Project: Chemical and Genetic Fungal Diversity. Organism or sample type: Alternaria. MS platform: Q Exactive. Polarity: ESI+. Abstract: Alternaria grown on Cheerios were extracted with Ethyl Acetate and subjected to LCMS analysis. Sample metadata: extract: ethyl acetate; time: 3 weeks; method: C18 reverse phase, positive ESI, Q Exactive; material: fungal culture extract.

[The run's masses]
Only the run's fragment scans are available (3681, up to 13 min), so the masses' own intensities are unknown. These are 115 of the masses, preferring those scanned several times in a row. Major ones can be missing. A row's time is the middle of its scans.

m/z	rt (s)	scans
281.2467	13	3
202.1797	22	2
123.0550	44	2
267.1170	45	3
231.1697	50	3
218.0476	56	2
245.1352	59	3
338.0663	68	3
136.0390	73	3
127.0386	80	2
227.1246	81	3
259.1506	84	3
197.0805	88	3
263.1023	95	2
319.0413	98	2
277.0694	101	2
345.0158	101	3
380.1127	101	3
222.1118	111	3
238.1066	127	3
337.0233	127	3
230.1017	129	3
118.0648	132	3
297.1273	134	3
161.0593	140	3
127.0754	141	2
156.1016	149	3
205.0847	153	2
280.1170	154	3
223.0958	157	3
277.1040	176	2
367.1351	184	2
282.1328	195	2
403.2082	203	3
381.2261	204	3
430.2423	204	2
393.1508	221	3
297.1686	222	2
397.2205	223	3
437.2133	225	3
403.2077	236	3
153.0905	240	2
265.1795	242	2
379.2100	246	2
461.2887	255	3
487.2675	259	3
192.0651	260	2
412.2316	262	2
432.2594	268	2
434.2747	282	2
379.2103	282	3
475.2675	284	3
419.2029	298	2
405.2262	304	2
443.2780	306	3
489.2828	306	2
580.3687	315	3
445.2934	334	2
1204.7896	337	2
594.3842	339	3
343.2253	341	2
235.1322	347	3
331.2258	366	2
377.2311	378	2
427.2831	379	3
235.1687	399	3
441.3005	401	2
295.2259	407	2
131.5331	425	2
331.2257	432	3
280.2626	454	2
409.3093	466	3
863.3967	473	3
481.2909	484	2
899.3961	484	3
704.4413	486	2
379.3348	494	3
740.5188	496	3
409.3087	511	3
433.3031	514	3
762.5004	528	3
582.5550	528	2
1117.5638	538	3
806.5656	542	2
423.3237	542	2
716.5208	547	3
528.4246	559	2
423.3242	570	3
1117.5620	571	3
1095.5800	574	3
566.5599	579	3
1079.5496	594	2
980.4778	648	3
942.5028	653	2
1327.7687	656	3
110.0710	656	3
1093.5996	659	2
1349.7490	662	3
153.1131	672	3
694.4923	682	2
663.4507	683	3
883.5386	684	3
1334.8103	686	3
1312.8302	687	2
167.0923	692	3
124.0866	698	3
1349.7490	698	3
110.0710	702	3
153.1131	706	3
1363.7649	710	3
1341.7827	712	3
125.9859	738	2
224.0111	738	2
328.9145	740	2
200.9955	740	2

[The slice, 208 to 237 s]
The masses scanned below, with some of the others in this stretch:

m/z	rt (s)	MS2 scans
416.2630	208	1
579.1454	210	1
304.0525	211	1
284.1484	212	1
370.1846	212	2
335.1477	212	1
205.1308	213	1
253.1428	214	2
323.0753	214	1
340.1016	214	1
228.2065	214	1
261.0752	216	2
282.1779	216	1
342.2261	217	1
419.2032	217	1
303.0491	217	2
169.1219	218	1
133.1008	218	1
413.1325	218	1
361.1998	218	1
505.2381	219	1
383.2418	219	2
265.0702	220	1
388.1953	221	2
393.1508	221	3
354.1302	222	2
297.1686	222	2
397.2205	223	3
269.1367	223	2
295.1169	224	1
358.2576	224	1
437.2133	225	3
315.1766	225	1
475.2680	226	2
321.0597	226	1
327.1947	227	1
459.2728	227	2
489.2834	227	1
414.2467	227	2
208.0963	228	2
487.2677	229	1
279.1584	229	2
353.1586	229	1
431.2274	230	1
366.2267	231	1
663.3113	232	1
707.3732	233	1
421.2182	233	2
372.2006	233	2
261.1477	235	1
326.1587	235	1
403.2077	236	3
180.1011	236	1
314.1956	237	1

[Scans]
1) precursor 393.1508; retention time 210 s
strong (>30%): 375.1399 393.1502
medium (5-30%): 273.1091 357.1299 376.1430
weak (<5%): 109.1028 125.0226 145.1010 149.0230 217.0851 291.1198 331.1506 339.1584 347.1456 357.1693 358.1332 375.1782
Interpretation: C18H26NaO8+; most likely C18H26O8 as [M+Na]+. No structure assigned. (p = 0.97).
Peaks:
125.0226 C6H5O3+
149.0230 C8H5O3+
217.0851 C13H13O3+
273.1091 C14H18NaO4+
291.1198 C14H20NaO5+
331.1506 C17H24NaO5+
347.1456 C17H24NaO6+
375.1399 C18H24NaO7+
393.1502 precursor

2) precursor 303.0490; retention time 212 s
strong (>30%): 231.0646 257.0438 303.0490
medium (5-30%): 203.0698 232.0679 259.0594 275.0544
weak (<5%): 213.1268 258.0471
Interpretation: Ion formula C15H11O7+; adduct and structure open. (p = 1.00).
Peaks:
203.0698 C12H11O3+
231.0646 C13H11O4+
257.0438 C14H9O5+
259.0594 C14H11O5+
275.0544 C14H11O6+
303.0490 precursor

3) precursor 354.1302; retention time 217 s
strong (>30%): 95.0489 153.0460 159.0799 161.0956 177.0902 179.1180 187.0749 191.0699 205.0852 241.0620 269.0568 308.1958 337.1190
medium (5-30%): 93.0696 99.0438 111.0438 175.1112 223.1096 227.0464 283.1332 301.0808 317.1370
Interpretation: Likely calcium adduct ion: CaC11H26N2O8+. (p = 0.52)

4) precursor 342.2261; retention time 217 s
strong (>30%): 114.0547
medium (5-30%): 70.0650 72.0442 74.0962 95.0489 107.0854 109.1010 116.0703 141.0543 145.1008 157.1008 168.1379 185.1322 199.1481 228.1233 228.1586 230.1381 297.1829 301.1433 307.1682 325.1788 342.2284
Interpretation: Ion formula C18H32NO5+; adduct and structure open. A better scan would help confirm this. (p = 0.96).
Peaks:
95.0489 C6H7O+
107.0854 C8H11+
109.1010 C8H13+
141.0543 C7H9O3+
145.1008 C11H13+
157.1008 C12H13+
168.1379 C10H18NO+
185.1322 C14H17+
199.1481 C15H19+
228.1233 C11H18NO4+
228.1586 C12H22NO3+
230.1381 C11H20NO4+
342.2284 precursor

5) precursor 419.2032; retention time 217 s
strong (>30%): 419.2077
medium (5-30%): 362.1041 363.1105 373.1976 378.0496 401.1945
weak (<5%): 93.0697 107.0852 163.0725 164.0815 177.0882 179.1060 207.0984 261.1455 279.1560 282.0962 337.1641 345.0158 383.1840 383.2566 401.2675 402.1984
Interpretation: Mass differences fit CH2O2 to 373.1976. Fragments with one fitting formula: 107.0852 C8H11+, 93.0697 C7H9+. No formula scored well. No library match.

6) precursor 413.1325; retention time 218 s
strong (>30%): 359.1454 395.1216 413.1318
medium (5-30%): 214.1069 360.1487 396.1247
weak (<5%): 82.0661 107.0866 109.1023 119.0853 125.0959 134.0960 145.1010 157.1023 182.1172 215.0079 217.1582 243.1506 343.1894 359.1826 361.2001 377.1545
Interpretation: Mass differences fit H2O to 395.1216. Fragments with one fitting formula: 145.1010 C11H13+, 134.0960 C9H12N+. No formula scored well. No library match.

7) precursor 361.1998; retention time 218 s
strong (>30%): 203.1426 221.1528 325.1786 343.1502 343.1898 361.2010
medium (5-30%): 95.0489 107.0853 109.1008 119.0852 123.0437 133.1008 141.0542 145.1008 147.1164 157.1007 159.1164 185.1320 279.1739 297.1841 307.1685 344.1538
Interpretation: C21H29O5+; most likely C21H28O5 as [M+H]+. No structure assigned. (p = 0.80).
Peaks:
95.0489 C6H7O+
107.0853 C8H11+
109.1008 C8H13+
119.0852 C9H11+
123.0437 C7H7O2+
133.1008 C10H13+
141.0542 C7H9O3+
145.1008 C11H13+
147.1164 C11H15+
157.1007 C12H13+
159.1164 C12H15+
185.1320 C14H17+
203.1426 C14H19O+
221.1528 C14H21O2+
279.1739 C20H23O+
297.1841 C20H25O2+
307.1685 C21H23O2+
325.1786 C21H25O3+
343.1898 C21H27O4+
361.2010 precursor

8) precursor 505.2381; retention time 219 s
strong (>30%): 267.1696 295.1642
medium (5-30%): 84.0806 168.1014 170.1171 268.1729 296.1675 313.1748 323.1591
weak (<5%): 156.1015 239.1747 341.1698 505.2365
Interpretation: Candidate ion formulas, none certain: C22H37N2O11+, score 0.73; C23H41N2O6S2+, score 0.11. Top candidate: [M+H]+ of C22H36N2O11. Assuming C22H37N2O11+: assigned ions: 341.1698 C16H25N2O6+, 323.1591 C16H23N2O5+, 313.1748 C15H25N2O5+, 295.1642 C15H23N2O4+, 267.1696 C14H23N2O3+, 170.1171 C9H16NO2+, 168.1014 C9H14NO2+, 156.1015 C8H14NO2+, 84.0806 C5H10N+. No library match.

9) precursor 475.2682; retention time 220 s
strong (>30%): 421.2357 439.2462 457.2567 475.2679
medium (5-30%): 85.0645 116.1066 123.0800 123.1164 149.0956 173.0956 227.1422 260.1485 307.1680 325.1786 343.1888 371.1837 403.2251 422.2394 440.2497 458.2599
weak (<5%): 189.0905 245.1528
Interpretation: Tentative composition C27H39O7+. (p = 0.89).
Peaks:
85.0645 C5H9O+
123.0800 C8H11O+
123.1164 C9H15+
149.0956 C10H13O+
173.0956 C12H13O+
189.0905 C12H13O2+
227.1422 C16H19O+
245.1528 C16H21O2+
325.1786 C21H25O3+
343.1888 C21H27O4+
371.1837 C22H27O5+
403.2251 C27H31O3+
421.2357 C27H33O4+
439.2462 C27H35O5+
457.2567 C27H37O6+
475.2679 precursor

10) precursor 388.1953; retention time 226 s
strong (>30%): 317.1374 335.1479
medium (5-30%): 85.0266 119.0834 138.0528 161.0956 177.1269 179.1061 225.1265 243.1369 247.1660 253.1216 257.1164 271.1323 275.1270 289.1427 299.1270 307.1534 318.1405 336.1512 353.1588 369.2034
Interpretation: This mass peaks at the same time as that of scan 1, and together they fit one molecule, C18H26O8, as [M+Na]+ there and [M+NH4]+ here. That would make the ion C18H30NO8+.
Peaks:
161.0956 C11H13O+
177.1269 C12H17O+
179.1061 C11H15O2+
225.1265 C16H17O+
243.1369 C16H19O2+
253.1216 C17H17O2+
257.1164 C16H17O3+
271.1323 C17H19O3+
275.1270 C16H19O4+
289.1427 C17H21O4+
299.1270 C18H19O4+
307.1534 C17H23O5+
317.1374 C18H21O5+
335.1479 C18H23O6+
353.1588 C18H25O7+

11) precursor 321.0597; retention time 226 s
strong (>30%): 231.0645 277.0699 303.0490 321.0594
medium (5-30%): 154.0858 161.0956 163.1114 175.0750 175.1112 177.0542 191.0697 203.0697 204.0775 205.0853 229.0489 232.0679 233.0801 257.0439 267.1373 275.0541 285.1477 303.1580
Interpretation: Tentatively alternarian acid, COc1cc(O)c(C(=O)O)c(-c2c(C)cc(C(=O)O)oc2=O)c1 or a related isomer (C15H12O8, [M+H]+). (p = 0.54).
Candidates for C15H12O8 [M+H]+, with the chance of each:
alternarian acid, COc1cc(O)c(C(=O)O)c(-c2c(C)cc(C(=O)O)oc2=O)c1: 0.10
Alternatain B, COc1cc(O)c(C(=O)O)c(-c2cc(=O)oc(C(=O)O)c2C)c1: 0.05
none of these: 0.85
Peaks:
175.0750 C11H11O2+
177.0542 C10H9O3+
191.0697 C11H11O3+
203.0697 C12H11O3+
205.0853 C12H13O3+
229.0489 C13H9O4+
231.0645 C13H11O4+
233.0801 C13H13O4+
257.0439 C14H9O5+
275.0541 C14H11O6+
277.0699 C14H13O6+
303.0490 C15H11O7+
321.0594 precursor

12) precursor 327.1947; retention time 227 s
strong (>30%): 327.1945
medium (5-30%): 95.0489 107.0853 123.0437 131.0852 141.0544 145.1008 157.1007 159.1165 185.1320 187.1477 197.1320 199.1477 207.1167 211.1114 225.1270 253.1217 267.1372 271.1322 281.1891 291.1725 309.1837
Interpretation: Ion formula C21H27O3+; adduct and structure open. (p = 1.00).
Peaks:
95.0489 C6H7O+
107.0853 C8H11+
123.0437 C7H7O2+
131.0852 C10H11+
141.0544 C7H9O3+
145.1008 C11H13+
157.1007 C12H13+
159.1165 C12H15+
185.1320 C14H17+
187.1477 C14H19+
197.1320 C15H17+
199.1477 C15H19+
207.1167 C16H15+
211.1114 C15H15O+
225.1270 C16H17O+
253.1217 C17H17O2+
267.1372 C18H19O2+
271.1322 C17H19O3+
281.1891 C20H25O+
291.1725 C21H23O+
309.1837 C21H25O2+
327.1945 precursor

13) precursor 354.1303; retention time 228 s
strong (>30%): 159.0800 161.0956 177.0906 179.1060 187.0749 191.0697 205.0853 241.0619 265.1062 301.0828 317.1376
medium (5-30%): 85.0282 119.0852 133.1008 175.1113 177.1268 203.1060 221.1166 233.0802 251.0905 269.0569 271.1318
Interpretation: Likely calcium adduct ion: CaC11H26N2O8+. (p = 0.66)

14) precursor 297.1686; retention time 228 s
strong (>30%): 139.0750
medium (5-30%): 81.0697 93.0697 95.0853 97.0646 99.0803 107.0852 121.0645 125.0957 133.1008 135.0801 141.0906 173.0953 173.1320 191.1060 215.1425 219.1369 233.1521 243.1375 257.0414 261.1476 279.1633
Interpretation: C16H25O5+; most likely C16H24O5 as [M+H]+. No structure assigned. (p = 0.76).
Peaks:
81.0697 C6H9+
93.0697 C7H9+
95.0853 C7H11+
97.0646 C6H9O+
99.0803 C6H11O+
107.0852 C8H11+
121.0645 C8H9O+
125.0957 C8H13O+
133.1008 C10H13+
135.0801 C9H11O+
139.0750 C8H11O2+
141.0906 C8H13O2+
173.1320 C13H17+
191.1060 C12H15O2+
215.1425 C15H19O+
219.1369 C14H19O2+
233.1521 C15H21O2+
243.1375 C16H19O2+
261.1476 C16H21O3+

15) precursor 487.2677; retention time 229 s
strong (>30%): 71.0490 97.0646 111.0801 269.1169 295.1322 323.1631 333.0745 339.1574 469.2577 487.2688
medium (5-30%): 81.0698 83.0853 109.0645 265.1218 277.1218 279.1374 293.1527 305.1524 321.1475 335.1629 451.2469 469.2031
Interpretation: Ion formula C28H39O7+; adduct and structure open. (p = 0.96).
Peaks:
71.0490 C4H7O+
81.0698 C6H9+
83.0853 C6H11+
97.0646 C6H9O+
109.0645 C7H9O+
111.0801 C7H11O+
265.1218 C18H17O2+
269.1169 C17H17O3+
279.1374 C19H19O2+
293.1527 C20H21O2+
295.1322 C19H19O3+
323.1631 C21H23O3+
339.1574 C21H23O4+
451.2469 C28H35O5+
469.2577 C28H37O6+
487.2688 precursor

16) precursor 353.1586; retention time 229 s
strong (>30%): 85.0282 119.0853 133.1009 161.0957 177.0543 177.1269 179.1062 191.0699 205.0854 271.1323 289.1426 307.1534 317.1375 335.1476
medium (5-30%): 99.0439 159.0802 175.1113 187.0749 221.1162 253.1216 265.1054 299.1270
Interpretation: C18H25O7+; most likely C18H24O7 as [M+H]+. No structure assigned. (p = 0.77).
Peaks:
85.0282 C4H5O2+
99.0439 C5H7O2+
119.0853 C9H11+
133.1009 C10H13+
159.0802 C11H11O+
161.0957 C11H13O+
175.1113 C12H15O+
177.0543 C10H9O3+
177.1269 C12H17O+
179.1062 C11H15O2+
187.0749 C12H11O2+
191.0699 C11H11O3+
205.0854 C12H13O3+
221.1162 C13H17O3+
253.1216 C17H17O2+
265.1054 C14H17O5+
271.1323 C17H19O3+
289.1426 C17H21O4+
299.1270 C18H19O4+
307.1534 C17H23O5+
317.1375 C18H21O5+
335.1476 C18H23O6+

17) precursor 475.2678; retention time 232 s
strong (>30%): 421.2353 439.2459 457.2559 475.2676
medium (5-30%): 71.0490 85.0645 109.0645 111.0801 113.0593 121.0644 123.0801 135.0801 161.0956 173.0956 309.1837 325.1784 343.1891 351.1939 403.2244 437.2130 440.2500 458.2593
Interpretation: Tentative composition C27H39O7+. (p = 0.89).
Peaks:
71.0490 C4H7O+
85.0645 C5H9O+
109.0645 C7H9O+
111.0801 C7H11O+
113.0593 C6H9O2+
121.0644 C8H9O+
123.0801 C8H11O+
135.0801 C9H11O+
161.0956 C11H13O+
173.0956 C12H13O+
309.1837 C21H25O2+
325.1784 C21H25O3+
343.1891 C21H27O4+
403.2244 C27H31O3+
421.2353 C27H33O4+
439.2459 C27H35O5+
457.2559 C27H37O6+
475.2676 precursor

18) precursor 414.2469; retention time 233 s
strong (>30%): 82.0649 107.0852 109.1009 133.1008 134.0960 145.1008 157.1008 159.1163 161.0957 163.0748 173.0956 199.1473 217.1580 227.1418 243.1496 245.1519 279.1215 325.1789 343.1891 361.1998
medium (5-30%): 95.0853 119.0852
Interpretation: Ion formula C21H36NO7+; adduct and structure open. (p = 0.98).
Peaks:
95.0853 C7H11+
107.0852 C8H11+
109.1009 C8H13+
119.0852 C9H11+
133.1008 C10H13+
145.1008 C11H13+
157.1008 C12H13+
159.1163 C12H15+
161.0957 C11H13O+
163.0748 C10H11O2+
173.0956 C12H13O+
199.1473 C15H19+
217.1580 C15H21O+
227.1418 C16H19O+
325.1789 C21H25O3+
343.1891 C21H27O4+
361.1998 C21H29O5+

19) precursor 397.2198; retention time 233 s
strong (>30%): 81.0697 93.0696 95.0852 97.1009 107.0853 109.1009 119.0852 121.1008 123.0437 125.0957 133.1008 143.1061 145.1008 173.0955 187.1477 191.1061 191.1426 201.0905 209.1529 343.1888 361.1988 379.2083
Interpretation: C21H33O7+; most likely C21H32O7 as [M+H]+. No structure assigned. (p = 0.73).
Peaks:
81.0697 C6H9+
93.0696 C7H9+
95.0852 C7H11+
97.1009 C7H13+
107.0853 C8H11+
109.1009 C8H13+
119.0852 C9H11+
121.1008 C9H13+
123.0437 C7H7O2+
125.0957 C8H13O+
133.1008 C10H13+
143.1061 C8H15O2+
145.1008 C11H13+
173.0955 C12H13O+
187.1477 C14H19+
191.1061 C12H15O2+
191.1426 C13H19O+
201.0905 C13H13O2+
209.1529 C13H21O2+
343.1888 C21H27O4+
361.1988 C21H29O5+

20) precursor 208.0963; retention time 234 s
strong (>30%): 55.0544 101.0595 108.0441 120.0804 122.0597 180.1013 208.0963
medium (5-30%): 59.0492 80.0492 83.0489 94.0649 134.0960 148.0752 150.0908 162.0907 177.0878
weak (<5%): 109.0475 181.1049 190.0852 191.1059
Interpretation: Ion formula C11H14NO3+; adduct and structure open. (p = 0.99).
Candidates, with the chance of each:
5-[2-formyl-5-(hydroxymethyl)pyrrol-1-yl]pentanoic acid, O=Cc1ccc(CO)n1CCCCC(=O)O as [M+H-H2O]+ (in silico): 0.06
CC(C)C1C(=O)OCc2ccc(C=O)n21 as [M+H]+: 0.06
CC(CC(=O)O)Cn1c(C=O)ccc1CO as [M+H-H2O]+ (in silico): 0.03
none of these: 0.85
Peaks:
55.0544 C4H7+
59.0492 C3H7O+
80.0492 C5H6N+
83.0489 C5H7O+
94.0649 C6H8N+
101.0595 C5H9O2+
108.0441 C6H6NO+
120.0804 C8H10N+
122.0597 C7H8NO+
134.0960 C9H12N+
148.0752 C9H10NO+
150.0908 C9H12NO+
162.0907 C10H12NO+
180.1013 C10H14NO2+
208.0963 precursor

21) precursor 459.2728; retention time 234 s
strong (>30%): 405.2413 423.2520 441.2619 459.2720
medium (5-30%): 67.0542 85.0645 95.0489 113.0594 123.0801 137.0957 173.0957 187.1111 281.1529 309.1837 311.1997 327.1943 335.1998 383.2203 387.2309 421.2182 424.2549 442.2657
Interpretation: Ion formula C27H39O6+; adduct and structure open. (p = 0.99).
Peaks:
67.0542 C5H7+
85.0645 C5H9O+
95.0489 C6H7O+
113.0594 C6H9O2+
123.0801 C8H11O+
137.0957 C9H13O+
173.0957 C12H13O+
187.1111 C13H15O+
281.1529 C19H21O2+
309.1837 C21H25O2+
311.1997 C21H27O2+
327.1943 C21H27O3+
383.2203 C24H31O4+
387.2309 C27H31O2+
405.2413 C27H33O3+
423.2520 C27H35O4+
441.2619 C27H37O5+
459.2720 precursor

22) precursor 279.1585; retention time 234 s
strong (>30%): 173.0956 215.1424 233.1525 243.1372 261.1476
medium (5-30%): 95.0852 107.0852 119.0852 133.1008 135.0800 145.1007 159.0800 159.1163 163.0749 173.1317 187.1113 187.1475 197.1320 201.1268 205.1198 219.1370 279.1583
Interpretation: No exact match. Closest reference: Damsin, C=C1C(=O)OC2C1CCC(C)C1CCC(=O)C12C ([M+H]+ 249.1485), shifted by +30.0106 (+CH2O). Ion C16H23O4+, neutral C16H22O4. Treat the relationship as a lead only.
Peaks:
95.0852 C7H11+
107.0852 C8H11+
119.0852 C9H11+
133.1008 C10H13+
135.0800 C9H11O+
145.1007 C11H13+
159.0800 C11H11O+
159.1163 C12H15+
163.0749 C10H11O2+
173.0956 C12H13O+
187.1113 C13H15O+
187.1475 C14H19+
201.1268 C14H17O+
215.1424 C15H19O+
219.1370 C14H19O2+
233.1525 C15H21O2+
243.1372 C16H19O2+
261.1476 C16H21O3+
279.1583 precursor

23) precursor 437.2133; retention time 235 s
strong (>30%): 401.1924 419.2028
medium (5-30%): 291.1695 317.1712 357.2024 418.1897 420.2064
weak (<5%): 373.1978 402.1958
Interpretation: Mass differences fit H2O to 419.2028, 2 H2O to 401.1924. No formula scored well. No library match.

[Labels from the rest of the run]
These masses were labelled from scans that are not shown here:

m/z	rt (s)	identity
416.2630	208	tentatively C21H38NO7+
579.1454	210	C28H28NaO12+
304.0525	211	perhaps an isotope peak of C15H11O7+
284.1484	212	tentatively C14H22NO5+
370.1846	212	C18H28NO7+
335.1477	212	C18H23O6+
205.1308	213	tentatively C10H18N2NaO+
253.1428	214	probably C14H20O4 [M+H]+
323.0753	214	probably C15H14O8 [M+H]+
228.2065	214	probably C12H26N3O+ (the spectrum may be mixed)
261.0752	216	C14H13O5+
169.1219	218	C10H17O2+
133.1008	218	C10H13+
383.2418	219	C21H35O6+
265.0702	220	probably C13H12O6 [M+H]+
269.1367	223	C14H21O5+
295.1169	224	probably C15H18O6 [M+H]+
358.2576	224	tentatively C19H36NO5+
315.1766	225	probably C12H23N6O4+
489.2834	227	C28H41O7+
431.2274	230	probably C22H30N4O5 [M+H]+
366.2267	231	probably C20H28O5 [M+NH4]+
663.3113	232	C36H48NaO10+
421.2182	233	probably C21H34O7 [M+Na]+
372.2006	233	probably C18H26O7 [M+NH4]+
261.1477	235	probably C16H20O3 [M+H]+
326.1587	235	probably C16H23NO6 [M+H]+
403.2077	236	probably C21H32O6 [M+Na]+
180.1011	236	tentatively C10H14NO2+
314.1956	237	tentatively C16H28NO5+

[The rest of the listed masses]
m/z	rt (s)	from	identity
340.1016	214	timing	probably [M+NH4]+ of the molecule that gives 323.0753 (C15H14O8)
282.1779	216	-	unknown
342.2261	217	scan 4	probably C18H32NO5+
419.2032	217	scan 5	unknown
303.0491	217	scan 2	C15H11O7+
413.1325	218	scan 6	unknown
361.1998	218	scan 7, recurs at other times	probably C21H28O5 [M+H]+ (perhaps background, or a peak's tail)
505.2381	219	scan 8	unknown
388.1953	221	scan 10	probably C18H26O8 [M+NH4]+
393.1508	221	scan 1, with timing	probably [M+Na]+ of the molecule that gives 388.1953 (C18H26O8)
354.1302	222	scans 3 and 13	probably a calcium adduct ion
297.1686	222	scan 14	probably C16H24O5 [M+H]+
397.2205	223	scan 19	probably C21H32O7 [M+H]+
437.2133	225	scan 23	unknown
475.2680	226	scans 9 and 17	tentatively C27H39O7+
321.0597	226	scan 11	tentatively alternarian acid or an isomer, C15H12O8 [M+H]+
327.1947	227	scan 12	C21H27O3+
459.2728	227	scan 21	C27H39O6+
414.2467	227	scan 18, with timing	probably [M+NH4]+ of the molecule that gives 397.2205 (C21H32O7)
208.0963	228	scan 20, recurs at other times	C11H14NO3+ (perhaps background, or a peak's tail)
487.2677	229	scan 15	C28H39O7+
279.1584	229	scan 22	probably C16H22O4 [M+H]+
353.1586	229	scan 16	probably C18H24O7 [M+H]+
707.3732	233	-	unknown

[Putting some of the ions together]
- At 214 s, 2 masses probably come from one molecule, C15H14O8: 323.0753 [M+H]+ and 340.1016 [M+NH4]+.
- At 221 s, 2 masses probably come from one molecule, C18H26O8: 388.1953 [M+NH4]+ and 393.1508 [M+Na]+.
- At 223 s, 2 masses probably come from one molecule, C21H32O7: 397.2205 [M+H]+ and 414.2467 [M+NH4]+.